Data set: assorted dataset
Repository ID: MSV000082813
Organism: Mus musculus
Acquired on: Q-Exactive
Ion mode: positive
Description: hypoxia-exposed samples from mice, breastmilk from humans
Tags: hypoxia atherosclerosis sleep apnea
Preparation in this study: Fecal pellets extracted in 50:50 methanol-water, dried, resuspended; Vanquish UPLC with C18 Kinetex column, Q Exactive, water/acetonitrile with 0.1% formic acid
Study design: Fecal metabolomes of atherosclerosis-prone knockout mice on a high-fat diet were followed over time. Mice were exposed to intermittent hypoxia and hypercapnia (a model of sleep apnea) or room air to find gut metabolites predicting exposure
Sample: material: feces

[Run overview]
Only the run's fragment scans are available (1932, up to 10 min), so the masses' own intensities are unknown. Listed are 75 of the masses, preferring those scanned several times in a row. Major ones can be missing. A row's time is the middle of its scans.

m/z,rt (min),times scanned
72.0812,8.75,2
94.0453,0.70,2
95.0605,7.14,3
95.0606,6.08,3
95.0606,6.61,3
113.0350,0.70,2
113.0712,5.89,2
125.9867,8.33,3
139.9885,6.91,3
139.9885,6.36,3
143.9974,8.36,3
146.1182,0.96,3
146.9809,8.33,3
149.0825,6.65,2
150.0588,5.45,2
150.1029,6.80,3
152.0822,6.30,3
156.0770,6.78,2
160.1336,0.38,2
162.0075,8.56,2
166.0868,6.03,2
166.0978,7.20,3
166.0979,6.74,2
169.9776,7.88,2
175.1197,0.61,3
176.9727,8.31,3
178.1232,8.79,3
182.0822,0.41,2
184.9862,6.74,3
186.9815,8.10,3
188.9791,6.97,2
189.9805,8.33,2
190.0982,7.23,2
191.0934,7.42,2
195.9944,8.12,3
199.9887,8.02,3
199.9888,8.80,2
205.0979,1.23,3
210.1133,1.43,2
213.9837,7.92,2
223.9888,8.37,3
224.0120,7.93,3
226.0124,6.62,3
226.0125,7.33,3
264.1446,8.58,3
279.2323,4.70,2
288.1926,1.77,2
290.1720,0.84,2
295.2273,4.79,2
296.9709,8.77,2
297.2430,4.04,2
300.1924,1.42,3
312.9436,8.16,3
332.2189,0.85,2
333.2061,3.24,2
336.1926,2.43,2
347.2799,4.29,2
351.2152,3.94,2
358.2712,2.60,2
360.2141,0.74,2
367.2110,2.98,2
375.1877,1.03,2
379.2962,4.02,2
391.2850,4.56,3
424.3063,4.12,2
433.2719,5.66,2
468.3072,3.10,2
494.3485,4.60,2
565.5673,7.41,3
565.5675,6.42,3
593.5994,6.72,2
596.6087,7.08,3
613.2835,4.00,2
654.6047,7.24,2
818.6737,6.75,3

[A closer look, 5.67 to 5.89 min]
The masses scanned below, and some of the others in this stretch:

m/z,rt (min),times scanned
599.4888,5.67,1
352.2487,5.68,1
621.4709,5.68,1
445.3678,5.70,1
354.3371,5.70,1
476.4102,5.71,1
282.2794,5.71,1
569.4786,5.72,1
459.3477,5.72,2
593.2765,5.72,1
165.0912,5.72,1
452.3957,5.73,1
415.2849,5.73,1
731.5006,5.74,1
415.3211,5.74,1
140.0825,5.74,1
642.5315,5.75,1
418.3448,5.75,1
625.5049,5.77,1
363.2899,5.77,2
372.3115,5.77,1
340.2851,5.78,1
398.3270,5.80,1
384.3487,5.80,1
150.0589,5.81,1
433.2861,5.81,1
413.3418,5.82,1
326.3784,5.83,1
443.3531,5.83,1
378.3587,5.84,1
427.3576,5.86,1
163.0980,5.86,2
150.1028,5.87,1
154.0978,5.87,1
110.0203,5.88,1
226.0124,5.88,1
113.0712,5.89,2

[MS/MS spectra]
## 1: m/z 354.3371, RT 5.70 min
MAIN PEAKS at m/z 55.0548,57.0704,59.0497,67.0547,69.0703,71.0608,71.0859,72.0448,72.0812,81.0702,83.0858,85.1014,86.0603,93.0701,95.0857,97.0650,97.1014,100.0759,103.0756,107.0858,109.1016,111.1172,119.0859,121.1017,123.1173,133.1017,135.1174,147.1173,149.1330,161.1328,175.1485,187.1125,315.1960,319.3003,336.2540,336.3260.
Composition C22H44NO2+; not identified further.
Fragment ions: m/z 55.0548 C4H7+ | m/z 57.0704 C4H9+ | m/z 59.0497 C3H7O+ | m/z 67.0547 C5H7+ | m/z 69.0703 C5H9+ | m/z 71.0859 C5H11+ | m/z 72.0448 C3H6NO+ | m/z 72.0812 C4H10N+ | m/z 81.0702 C6H9+ | m/z 83.0858 C6H11+ | m/z 85.1014 C6H13+ | m/z 86.0603 C4H8NO+ | m/z 93.0701 C7H9+ | m/z 95.0857 C7H11+ | m/z 97.0650 C6H9O+ | m/z 97.1014 C7H13+ | m/z 100.0759 C5H10NO+ | m/z 103.0756 C5H11O2+ | m/z 107.0858 C8H11+ | m/z 109.1016 C8H13+ | m/z 111.1172 C8H15+ | m/z 119.0859 C9H11+ | m/z 123.1173 C9H15+ | m/z 133.1017 C10H13+ | m/z 135.1174 C10H15+ | m/z 147.1173 C11H15+ | m/z 149.1330 C11H17+ | m/z 161.1328 C12H17+ | m/z 175.1485 C13H19+ | m/z 319.3003 C22H39O+ | m/z 336.3260 C22H42NO+

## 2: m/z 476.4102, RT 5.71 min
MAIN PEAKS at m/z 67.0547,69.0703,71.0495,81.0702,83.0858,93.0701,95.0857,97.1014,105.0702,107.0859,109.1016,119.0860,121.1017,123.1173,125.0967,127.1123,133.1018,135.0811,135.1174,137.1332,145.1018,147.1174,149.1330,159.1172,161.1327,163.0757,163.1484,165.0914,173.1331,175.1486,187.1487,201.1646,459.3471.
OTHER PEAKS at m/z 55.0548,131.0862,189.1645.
C30H54NO3+; most likely C30H50O3 as [M+NH4]+. No structure assigned. Class: Prenol lipids.
Fragment ions: m/z 55.0548 C4H7+ | m/z 67.0547 C5H7+ | m/z 69.0703 C5H9+ | m/z 71.0495 C4H7O+ | m/z 81.0702 C6H9+ | m/z 83.0858 C6H11+ | m/z 93.0701 C7H9+ | m/z 95.0857 C7H11+ | m/z 97.1014 C7H13+ | m/z 105.0702 C8H9+ | m/z 107.0859 C8H11+ | m/z 109.1016 C8H13+ | m/z 119.0860 C9H11+ | m/z 123.1173 C9H15+ | m/z 125.0967 C8H13O+ | m/z 127.1123 C8H15O+ | m/z 131.0862 C10H11+ | m/z 133.1018 C10H13+ | m/z 135.0811 C9H11O+ | m/z 135.1174 C10H15+ | m/z 137.1332 C10H17+ | m/z 145.1018 C11H13+ | m/z 147.1174 C11H15+ | m/z 149.1330 C11H17+ | m/z 159.1172 C12H15+ | m/z 161.1327 C12H17+ | m/z 163.0757 C10H11O2+ | m/z 163.1484 C12H19+ | m/z 165.0914 C10H13O2+ | m/z 173.1331 C13H17+ | m/z 175.1486 C13H19+ | m/z 187.1487 C14H19+ | m/z 189.1645 C14H21+ | m/z 201.1646 C15H21+

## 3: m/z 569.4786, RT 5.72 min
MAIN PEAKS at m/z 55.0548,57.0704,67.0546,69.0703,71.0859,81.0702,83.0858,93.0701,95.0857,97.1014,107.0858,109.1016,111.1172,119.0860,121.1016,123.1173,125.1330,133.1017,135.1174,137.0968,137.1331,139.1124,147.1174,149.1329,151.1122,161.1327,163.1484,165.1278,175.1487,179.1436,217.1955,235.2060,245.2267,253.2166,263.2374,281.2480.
Ion formula probably C34H65O6+.
Fragment ions: m/z 55.0548 C4H7+ | m/z 57.0704 C4H9+ | m/z 67.0546 C5H7+ | m/z 69.0703 C5H9+ | m/z 71.0859 C5H11+ | m/z 81.0702 C6H9+ | m/z 83.0858 C6H11+ | m/z 93.0701 C7H9+ | m/z 95.0857 C7H11+ | m/z 97.1014 C7H13+ | m/z 107.0858 C8H11+ | m/z 109.1016 C8H13+ | m/z 111.1172 C8H15+ | m/z 119.0860 C9H11+ | m/z 123.1173 C9H15+ | m/z 125.1330 C9H17+ | m/z 133.1017 C10H13+ | m/z 135.1174 C10H15+ | m/z 137.0968 C9H13O+ | m/z 137.1331 C10H17+ | m/z 139.1124 C9H15O+ | m/z 147.1174 C11H15+ | m/z 149.1329 C11H17+ | m/z 151.1122 C10H15O+ | m/z 161.1327 C12H17+ | m/z 163.1484 C12H19+ | m/z 165.1278 C11H17O+ | m/z 175.1487 C13H19+ | m/z 179.1436 C12H19O+ | m/z 217.1955 C16H25+ | m/z 235.2060 C16H27O+ | m/z 245.2267 C18H29+ | m/z 253.2166 C16H29O2+ | m/z 263.2374 C18H31O+ | m/z 281.2480 C18H33O2+

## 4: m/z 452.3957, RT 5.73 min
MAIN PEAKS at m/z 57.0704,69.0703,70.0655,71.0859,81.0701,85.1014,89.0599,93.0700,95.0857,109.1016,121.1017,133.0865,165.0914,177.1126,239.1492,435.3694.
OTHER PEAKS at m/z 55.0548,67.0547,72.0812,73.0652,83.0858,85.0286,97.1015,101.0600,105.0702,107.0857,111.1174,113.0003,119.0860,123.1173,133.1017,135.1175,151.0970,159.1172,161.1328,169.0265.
Composition C24H54NO6+; not identified further. Class: Organooxygen compounds.
Fragment ions: m/z 55.0548 C4H7+ | m/z 57.0704 C4H9+ | m/z 67.0547 C5H7+ | m/z 69.0703 C5H9+ | m/z 71.0859 C5H11+ | m/z 73.0652 C4H9O+ | m/z 81.0701 C6H9+ | m/z 83.0858 C6H11+ | m/z 85.0286 C4H5O2+ | m/z 85.1014 C6H13+ | m/z 93.0700 C7H9+ | m/z 95.0857 C7H11+ | m/z 97.1015 C7H13+ | m/z 101.0600 C5H9O2+ | m/z 105.0702 C8H9+ | m/z 107.0857 C8H11+ | m/z 109.1016 C8H13+ | m/z 111.1174 C8H15+ | m/z 119.0860 C9H11+ | m/z 123.1173 C9H15+ | m/z 133.1017 C10H13+ | m/z 135.1175 C10H15+ | m/z 151.0970 C6H15O4+ | m/z 159.1172 C12H15+ | m/z 161.1328 C12H17+ | m/z 165.0914 C10H13O2+ | m/z 239.1492 C10H23O6+ | m/z 435.3694 C24H51O6+

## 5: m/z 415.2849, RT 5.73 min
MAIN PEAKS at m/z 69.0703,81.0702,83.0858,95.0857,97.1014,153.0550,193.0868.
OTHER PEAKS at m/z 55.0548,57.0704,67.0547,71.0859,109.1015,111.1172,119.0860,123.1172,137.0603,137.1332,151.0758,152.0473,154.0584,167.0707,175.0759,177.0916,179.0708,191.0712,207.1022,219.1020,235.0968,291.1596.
Ion formula probably C26H39O4+.
Fragment ions: m/z 55.0548 C4H7+ | m/z 57.0704 C4H9+ | m/z 69.0703 C5H9+ | m/z 71.0859 C5H11+ | m/z 81.0702 C6H9+ | m/z 83.0858 C6H11+ | m/z 95.0857 C7H11+ | m/z 97.1014 C7H13+ | m/z 109.1015 C8H13+ | m/z 111.1172 C8H15+ | m/z 123.1172 C9H15+ | m/z 137.0603 C8H9O2+ | m/z 151.0758 C9H11O2+ | m/z 153.0550 C8H9O3+ | m/z 167.0707 C9H11O3+ | m/z 175.0759 C11H11O2+ | m/z 179.0708 C10H11O3+ | m/z 193.0868 C11H13O3+ | m/z 207.1022 C12H15O3+ | m/z 219.1020 C13H15O3+ | m/z 235.0968 C13H15O4+ | m/z 291.1596 C17H23O4+

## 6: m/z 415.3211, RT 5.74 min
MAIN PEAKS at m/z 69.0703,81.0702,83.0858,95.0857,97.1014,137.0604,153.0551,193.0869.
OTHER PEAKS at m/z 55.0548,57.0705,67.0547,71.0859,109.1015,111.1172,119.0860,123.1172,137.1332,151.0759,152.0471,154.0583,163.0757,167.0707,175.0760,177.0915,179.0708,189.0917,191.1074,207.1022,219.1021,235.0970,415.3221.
Composition C27H43O3+; not identified further. Class: Prenol lipids.
Fragment ions: m/z 55.0548 C4H7+ | m/z 57.0705 C4H9+ | m/z 69.0703 C5H9+ | m/z 71.0859 C5H11+ | m/z 81.0702 C6H9+ | m/z 83.0858 C6H11+ | m/z 95.0857 C7H11+ | m/z 97.1014 C7H13+ | m/z 109.1015 C8H13+ | m/z 111.1172 C8H15+ | m/z 119.0860 C9H11+ | m/z 123.1172 C9H15+ | m/z 137.0604 C8H9O2+ | m/z 151.0759 C9H11O2+ | m/z 153.0551 C8H9O3+ | m/z 167.0707 C9H11O3+ | m/z 177.0915 C11H13O2+ | m/z 179.0708 C10H11O3+ | m/z 191.1074 C12H15O2+ | m/z 193.0869 C11H13O3+ | m/z 207.1022 C12H15O3+ | m/z 219.1021 C13H15O3+ | m/z 415.3221 C27H43O3+ (precursor)

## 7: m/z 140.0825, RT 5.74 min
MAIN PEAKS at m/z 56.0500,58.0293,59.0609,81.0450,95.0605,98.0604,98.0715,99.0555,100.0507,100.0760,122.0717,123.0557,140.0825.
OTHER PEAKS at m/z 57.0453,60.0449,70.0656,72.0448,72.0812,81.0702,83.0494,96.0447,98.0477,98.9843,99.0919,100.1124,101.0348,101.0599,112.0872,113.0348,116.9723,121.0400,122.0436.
Composition C6H10N3O+; not identified further.
Fragment ions: m/z 56.0500 C3H6N+ | m/z 57.0453 C2H5N2+ | m/z 58.0293 C2H4NO+ | m/z 59.0609 C2H7N2+ | m/z 70.0656 C4H8N+ | m/z 72.0448 C3H6NO+ | m/z 72.0812 C4H10N+ | m/z 81.0450 C4H5N2+ | m/z 83.0494 C5H7O+ | m/z 95.0605 C5H7N2+ | m/z 96.0447 C5H6NO+ | m/z 98.0604 C5H8NO+ | m/z 98.0715 C4H8N3+ | m/z 99.0555 C4H7N2O+ | m/z 100.0507 C3H6N3O+ | m/z 100.0760 C5H10NO+ | m/z 112.0872 C5H10N3+ | m/z 122.0717 C6H8N3+ | m/z 123.0557 C6H7N2O+ | m/z 140.0825 C6H10N3O+ (precursor)

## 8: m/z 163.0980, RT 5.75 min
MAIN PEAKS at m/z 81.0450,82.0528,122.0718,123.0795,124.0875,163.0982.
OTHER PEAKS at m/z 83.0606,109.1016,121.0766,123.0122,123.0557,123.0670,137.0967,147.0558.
Composition C8H11N4+; not identified further.
Fragment ions: m/z 81.0450 C4H5N2+ | m/z 83.0606 C4H7N2+ | m/z 121.0766 C7H9N2+ | m/z 122.0718 C6H8N3+ | m/z 123.0670 C5H7N4+ | m/z 123.0795 C6H9N3+• | m/z 124.0875 C6H10N3+ | m/z 163.0982 C8H11N4+ (precursor)

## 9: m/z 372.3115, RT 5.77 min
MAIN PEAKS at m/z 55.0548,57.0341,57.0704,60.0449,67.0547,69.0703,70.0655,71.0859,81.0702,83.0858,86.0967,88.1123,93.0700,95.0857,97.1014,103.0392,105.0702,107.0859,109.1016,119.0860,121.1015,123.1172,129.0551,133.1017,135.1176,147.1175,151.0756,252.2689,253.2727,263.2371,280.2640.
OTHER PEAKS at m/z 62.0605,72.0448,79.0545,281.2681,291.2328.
Ion formula probably C21H42NO4+.
Fragment ions: m/z 55.0548 C4H7+ | m/z 57.0341 C3H5O+ | m/z 57.0704 C4H9+ | m/z 60.0449 C2H6NO+ | m/z 62.0605 C2H8NO+ | m/z 67.0547 C5H7+ | m/z 69.0703 C5H9+ | m/z 70.0655 C4H8N+ | m/z 71.0859 C5H11+ | m/z 72.0448 C3H6NO+ | m/z 79.0545 C6H7+ | m/z 81.0702 C6H9+ | m/z 83.0858 C6H11+ | m/z 86.0967 C5H12N+ | m/z 88.1123 C5H14N+ | m/z 93.0700 C7H9+ | m/z 95.0857 C7H11+ | m/z 97.1014 C7H13+ | m/z 103.0392 C4H7O3+ | m/z 105.0702 C8H9+ | m/z 107.0859 C8H11+ | m/z 109.1016 C8H13+ | m/z 119.0860 C9H11+ | m/z 123.1172 C9H15+ | m/z 129.0551 C6H9O3+ | m/z 133.1017 C10H13+ | m/z 135.1176 C10H15+ | m/z 147.1175 C11H15+ | m/z 151.0756 C9H11O2+ | m/z 252.2689 C17H34N+ | m/z 263.2371 C18H31O+ | m/z 280.2640 C18H34NO+ | m/z 291.2328 C19H31O2+

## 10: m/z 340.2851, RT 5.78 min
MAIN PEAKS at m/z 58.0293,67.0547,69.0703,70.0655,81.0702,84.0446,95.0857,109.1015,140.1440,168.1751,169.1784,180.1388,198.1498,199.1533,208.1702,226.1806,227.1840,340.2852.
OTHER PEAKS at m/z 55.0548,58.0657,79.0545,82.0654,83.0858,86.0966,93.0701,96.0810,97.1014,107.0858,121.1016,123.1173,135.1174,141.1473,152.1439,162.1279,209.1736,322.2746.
Composition C20H38NO3+; not identified further.
Fragment ions: m/z 55.0548 C4H7+ | m/z 58.0293 C2H4NO+ | m/z 58.0657 C3H8N+ | m/z 67.0547 C5H7+ | m/z 69.0703 C5H9+ | m/z 70.0655 C4H8N+ | m/z 79.0545 C6H7+ | m/z 81.0702 C6H9+ | m/z 82.0654 C5H8N+ | m/z 83.0858 C6H11+ | m/z 84.0446 C4H6NO+ | m/z 86.0966 C5H12N+ | m/z 93.0701 C7H9+ | m/z 95.0857 C7H11+ | m/z 96.0810 C6H10N+ | m/z 97.1014 C7H13+ | m/z 107.0858 C8H11+ | m/z 109.1015 C8H13+ | m/z 123.1173 C9H15+ | m/z 135.1174 C10H15+ | m/z 140.1440 C9H18N+ | m/z 152.1439 C10H18N+ | m/z 162.1279 C11H16N+ | m/z 168.1751 C11H22N+ | m/z 180.1388 C11H18NO+ | m/z 198.1498 C11H20NO2+ | m/z 208.1702 C13H22NO+ | m/z 226.1806 C13H24NO2+ | m/z 322.2746 C20H36NO2+ | m/z 340.2852 C20H38NO3+ (precursor)

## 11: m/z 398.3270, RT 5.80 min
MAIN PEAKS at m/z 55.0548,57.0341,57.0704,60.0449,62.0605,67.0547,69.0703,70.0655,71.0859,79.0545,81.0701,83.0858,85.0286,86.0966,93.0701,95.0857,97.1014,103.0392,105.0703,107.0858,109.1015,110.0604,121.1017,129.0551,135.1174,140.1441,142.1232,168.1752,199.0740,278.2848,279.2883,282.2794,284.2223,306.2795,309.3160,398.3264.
Ion formula probably C23H44NO4+.
Fragment ions: m/z 55.0548 C4H7+ | m/z 57.0341 C3H5O+ | m/z 57.0704 C4H9+ | m/z 60.0449 C2H6NO+ | m/z 62.0605 C2H8NO+ | m/z 67.0547 C5H7+ | m/z 69.0703 C5H9+ | m/z 70.0655 C4H8N+ | m/z 71.0859 C5H11+ | m/z 79.0545 C6H7+ | m/z 81.0701 C6H9+ | m/z 83.0858 C6H11+ | m/z 85.0286 C4H5O2+ | m/z 86.0966 C5H12N+ | m/z 93.0701 C7H9+ | m/z 95.0857 C7H11+ | m/z 97.1014 C7H13+ | m/z 103.0392 C4H7O3+ | m/z 105.0703 C8H9+ | m/z 107.0858 C8H11+ | m/z 109.1015 C8H13+ | m/z 110.0604 C6H8NO+ | m/z 129.0551 C6H9O3+ | m/z 135.1174 C10H15+ | m/z 140.1441 C9H18N+ | m/z 142.1232 C8H16NO+ | m/z 168.1752 C11H22N+ | m/z 278.2848 C19H36N+ | m/z 282.2794 C18H36NO+ | m/z 284.2223 C16H30NO3+ | m/z 306.2795 C20H36NO+ | m/z 309.3160 C21H41O+ | m/z 398.3264 C23H44NO4+ (precursor)

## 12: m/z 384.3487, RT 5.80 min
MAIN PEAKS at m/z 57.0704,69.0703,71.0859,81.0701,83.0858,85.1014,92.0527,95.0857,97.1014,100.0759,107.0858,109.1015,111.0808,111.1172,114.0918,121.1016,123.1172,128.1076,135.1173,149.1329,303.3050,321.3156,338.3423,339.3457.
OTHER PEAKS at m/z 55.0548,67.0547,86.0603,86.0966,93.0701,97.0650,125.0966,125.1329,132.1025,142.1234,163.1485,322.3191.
C23H46NO3+; most likely C23H45NO3 as [M+H]+. No structure assigned.
Fragment ions: m/z 55.0548 C4H7+ | m/z 57.0704 C4H9+ | m/z 67.0547 C5H7+ | m/z 69.0703 C5H9+ | m/z 71.0859 C5H11+ | m/z 81.0701 C6H9+ | m/z 83.0858 C6H11+ | m/z 85.1014 C6H13+ | m/z 86.0603 C4H8NO+ | m/z 86.0966 C5H12N+ | m/z 93.0701 C7H9+ | m/z 95.0857 C7H11+ | m/z 97.0650 C6H9O+ | m/z 97.1014 C7H13+ | m/z 100.0759 C5H10NO+ | m/z 107.0858 C8H11+ | m/z 109.1015 C8H13+ | m/z 111.0808 C7H11O+ | m/z 111.1172 C8H15+ | m/z 114.0918 C6H12NO+ | m/z 123.1172 C9H15+ | m/z 125.0966 C8H13O+ | m/z 125.1329 C9H17+ | m/z 128.1076 C7H14NO+ | m/z 132.1025 C6H14NO2+ | m/z 135.1173 C10H15+ | m/z 142.1234 C8H16NO+ | m/z 149.1329 C11H17+ | m/z 163.1485 C12H19+ | m/z 303.3050 C22H39+ | m/z 321.3156 C22H41O+ | m/z 338.3423 C22H44NO+

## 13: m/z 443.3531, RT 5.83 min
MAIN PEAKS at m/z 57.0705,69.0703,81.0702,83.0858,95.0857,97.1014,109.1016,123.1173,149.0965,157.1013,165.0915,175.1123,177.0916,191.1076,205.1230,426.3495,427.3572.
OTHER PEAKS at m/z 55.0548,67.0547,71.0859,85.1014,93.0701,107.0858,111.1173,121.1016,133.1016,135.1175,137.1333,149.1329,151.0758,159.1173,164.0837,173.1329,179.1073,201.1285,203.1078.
Composition C29H47O3+; not identified further.
Fragment ions: m/z 55.0548 C4H7+ | m/z 57.0705 C4H9+ | m/z 67.0547 C5H7+ | m/z 69.0703 C5H9+ | m/z 71.0859 C5H11+ | m/z 81.0702 C6H9+ | m/z 83.0858 C6H11+ | m/z 85.1014 C6H13+ | m/z 93.0701 C7H9+ | m/z 95.0857 C7H11+ | m/z 97.1014 C7H13+ | m/z 107.0858 C8H11+ | m/z 109.1016 C8H13+ | m/z 111.1173 C8H15+ | m/z 123.1173 C9H15+ | m/z 133.1016 C10H13+ | m/z 135.1175 C10H15+ | m/z 137.1333 C10H17+ | m/z 149.0965 C10H13O+ | m/z 149.1329 C11H17+ | m/z 151.0758 C9H11O2+ | m/z 157.1013 C12H13+ | m/z 159.1173 C12H15+ | m/z 165.0915 C10H13O2+ | m/z 173.1329 C13H17+ | m/z 175.1123 C12H15O+ | m/z 177.0916 C11H13O2+ | m/z 179.1073 C11H15O2+ | m/z 191.1076 C12H15O2+ | m/z 201.1285 C14H17O+ | m/z 203.1078 C13H15O2+ | m/z 205.1230 C13H17O2+ | m/z 426.3495 C29H46O2+•

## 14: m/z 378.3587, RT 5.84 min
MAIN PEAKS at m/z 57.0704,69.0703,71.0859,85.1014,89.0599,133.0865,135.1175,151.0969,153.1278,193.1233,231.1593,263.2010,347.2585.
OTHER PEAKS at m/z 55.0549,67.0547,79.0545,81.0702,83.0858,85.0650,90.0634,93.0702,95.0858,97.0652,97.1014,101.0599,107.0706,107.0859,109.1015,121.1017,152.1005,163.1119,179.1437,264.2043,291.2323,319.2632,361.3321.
C21H48NO4+; most likely C21H44O4 as [M+NH4]+. No structure assigned. Class: Organooxygen compounds.
Candidates for C21H44O4 [M+NH4]+, with the chance of each: 2-[2-(2-pentadecoxyethoxy)ethoxy]ethanol, CCCCCCCCCCCCCCCOCCOCCOCCO (48%) | something else (52%)
Fragment ions: m/z 55.0549 C4H7+ | m/z 57.0704 C4H9+ | m/z 69.0703 C5H9+ | m/z 71.0859 C5H11+ | m/z 81.0702 C6H9+ | m/z 83.0858 C6H11+ | m/z 85.0650 C5H9O+ | m/z 85.1014 C6H13+ | m/z 93.0702 C7H9+ | m/z 95.0858 C7H11+ | m/z 97.0652 C6H9O+ | m/z 97.1014 C7H13+ | m/z 107.0706 C4H11O3+ | m/z 107.0859 C8H11+ | m/z 135.1175 C10H15+ | m/z 151.0969 C6H15O4+ | m/z 153.1278 C10H17O+ | m/z 179.1437 C12H19O+ | m/z 361.3321 C21H45O4+

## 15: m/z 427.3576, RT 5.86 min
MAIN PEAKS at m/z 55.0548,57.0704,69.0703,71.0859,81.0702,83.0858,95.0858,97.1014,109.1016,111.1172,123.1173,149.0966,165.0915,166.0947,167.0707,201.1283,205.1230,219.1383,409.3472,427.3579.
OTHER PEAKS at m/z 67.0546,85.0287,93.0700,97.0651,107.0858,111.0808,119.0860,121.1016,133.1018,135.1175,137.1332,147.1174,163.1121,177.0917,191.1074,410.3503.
Ion formula probably C29H47O2+.
Fragment ions: m/z 55.0548 C4H7+ | m/z 57.0704 C4H9+ | m/z 67.0546 C5H7+ | m/z 69.0703 C5H9+ | m/z 71.0859 C5H11+ | m/z 81.0702 C6H9+ | m/z 83.0858 C6H11+ | m/z 85.0287 C4H5O2+ | m/z 93.0700 C7H9+ | m/z 95.0858 C7H11+ | m/z 97.0651 C6H9O+ | m/z 97.1014 C7H13+ | m/z 107.0858 C8H11+ | m/z 109.1016 C8H13+ | m/z 111.0808 C7H11O+ | m/z 111.1172 C8H15+ | m/z 119.0860 C9H11+ | m/z 123.1173 C9H15+ | m/z 133.1018 C10H13+ | m/z 135.1175 C10H15+ | m/z 137.1332 C10H17+ | m/z 147.1174 C11H15+ | m/z 149.0966 C10H13O+ | m/z 163.1121 C11H15O+ | m/z 165.0915 C10H13O2+ | m/z 177.0917 C11H13O2+ | m/z 191.1074 C12H15O2+ | m/z 201.1283 C14H17O+ | m/z 205.1230 C13H17O2+ | m/z 219.1383 C14H19O2+ | m/z 409.3472 C29H45O+ | m/z 427.3579 C29H47O2+ (precursor)

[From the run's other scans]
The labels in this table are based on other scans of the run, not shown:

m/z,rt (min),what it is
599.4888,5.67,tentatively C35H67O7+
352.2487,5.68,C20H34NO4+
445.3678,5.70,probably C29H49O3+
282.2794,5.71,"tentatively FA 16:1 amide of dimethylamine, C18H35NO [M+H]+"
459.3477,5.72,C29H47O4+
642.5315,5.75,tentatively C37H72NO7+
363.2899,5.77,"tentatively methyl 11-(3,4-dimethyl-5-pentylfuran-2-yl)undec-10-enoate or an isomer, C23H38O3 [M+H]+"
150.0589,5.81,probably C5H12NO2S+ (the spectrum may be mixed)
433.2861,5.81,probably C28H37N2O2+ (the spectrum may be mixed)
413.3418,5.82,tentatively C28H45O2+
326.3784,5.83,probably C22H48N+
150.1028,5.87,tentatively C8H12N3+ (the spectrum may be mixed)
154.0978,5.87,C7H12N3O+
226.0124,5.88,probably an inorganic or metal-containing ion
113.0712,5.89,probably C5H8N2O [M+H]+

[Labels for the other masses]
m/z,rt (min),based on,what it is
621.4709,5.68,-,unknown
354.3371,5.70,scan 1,C22H44NO2+
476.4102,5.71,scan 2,probably C30H50O3 [M+NH4]+
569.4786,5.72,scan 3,tentatively C34H65O6+
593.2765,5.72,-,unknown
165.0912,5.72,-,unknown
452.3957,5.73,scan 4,C24H54NO6+
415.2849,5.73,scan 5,tentatively C26H39O4+
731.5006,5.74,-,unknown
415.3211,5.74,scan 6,C27H43O3+
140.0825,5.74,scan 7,C6H10N3O+
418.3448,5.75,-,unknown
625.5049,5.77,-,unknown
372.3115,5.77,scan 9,tentatively C21H42NO4+
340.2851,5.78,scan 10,C20H38NO3+
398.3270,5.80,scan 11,tentatively C23H44NO4+
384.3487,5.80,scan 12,probably C23H45NO3 [M+H]+
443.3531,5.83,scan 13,C29H47O3+
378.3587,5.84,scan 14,probably C21H44O4 [M+NH4]+
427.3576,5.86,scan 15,tentatively C29H47O2+
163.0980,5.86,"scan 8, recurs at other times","C8H11N4+ (perhaps background, or a peak's tail)"
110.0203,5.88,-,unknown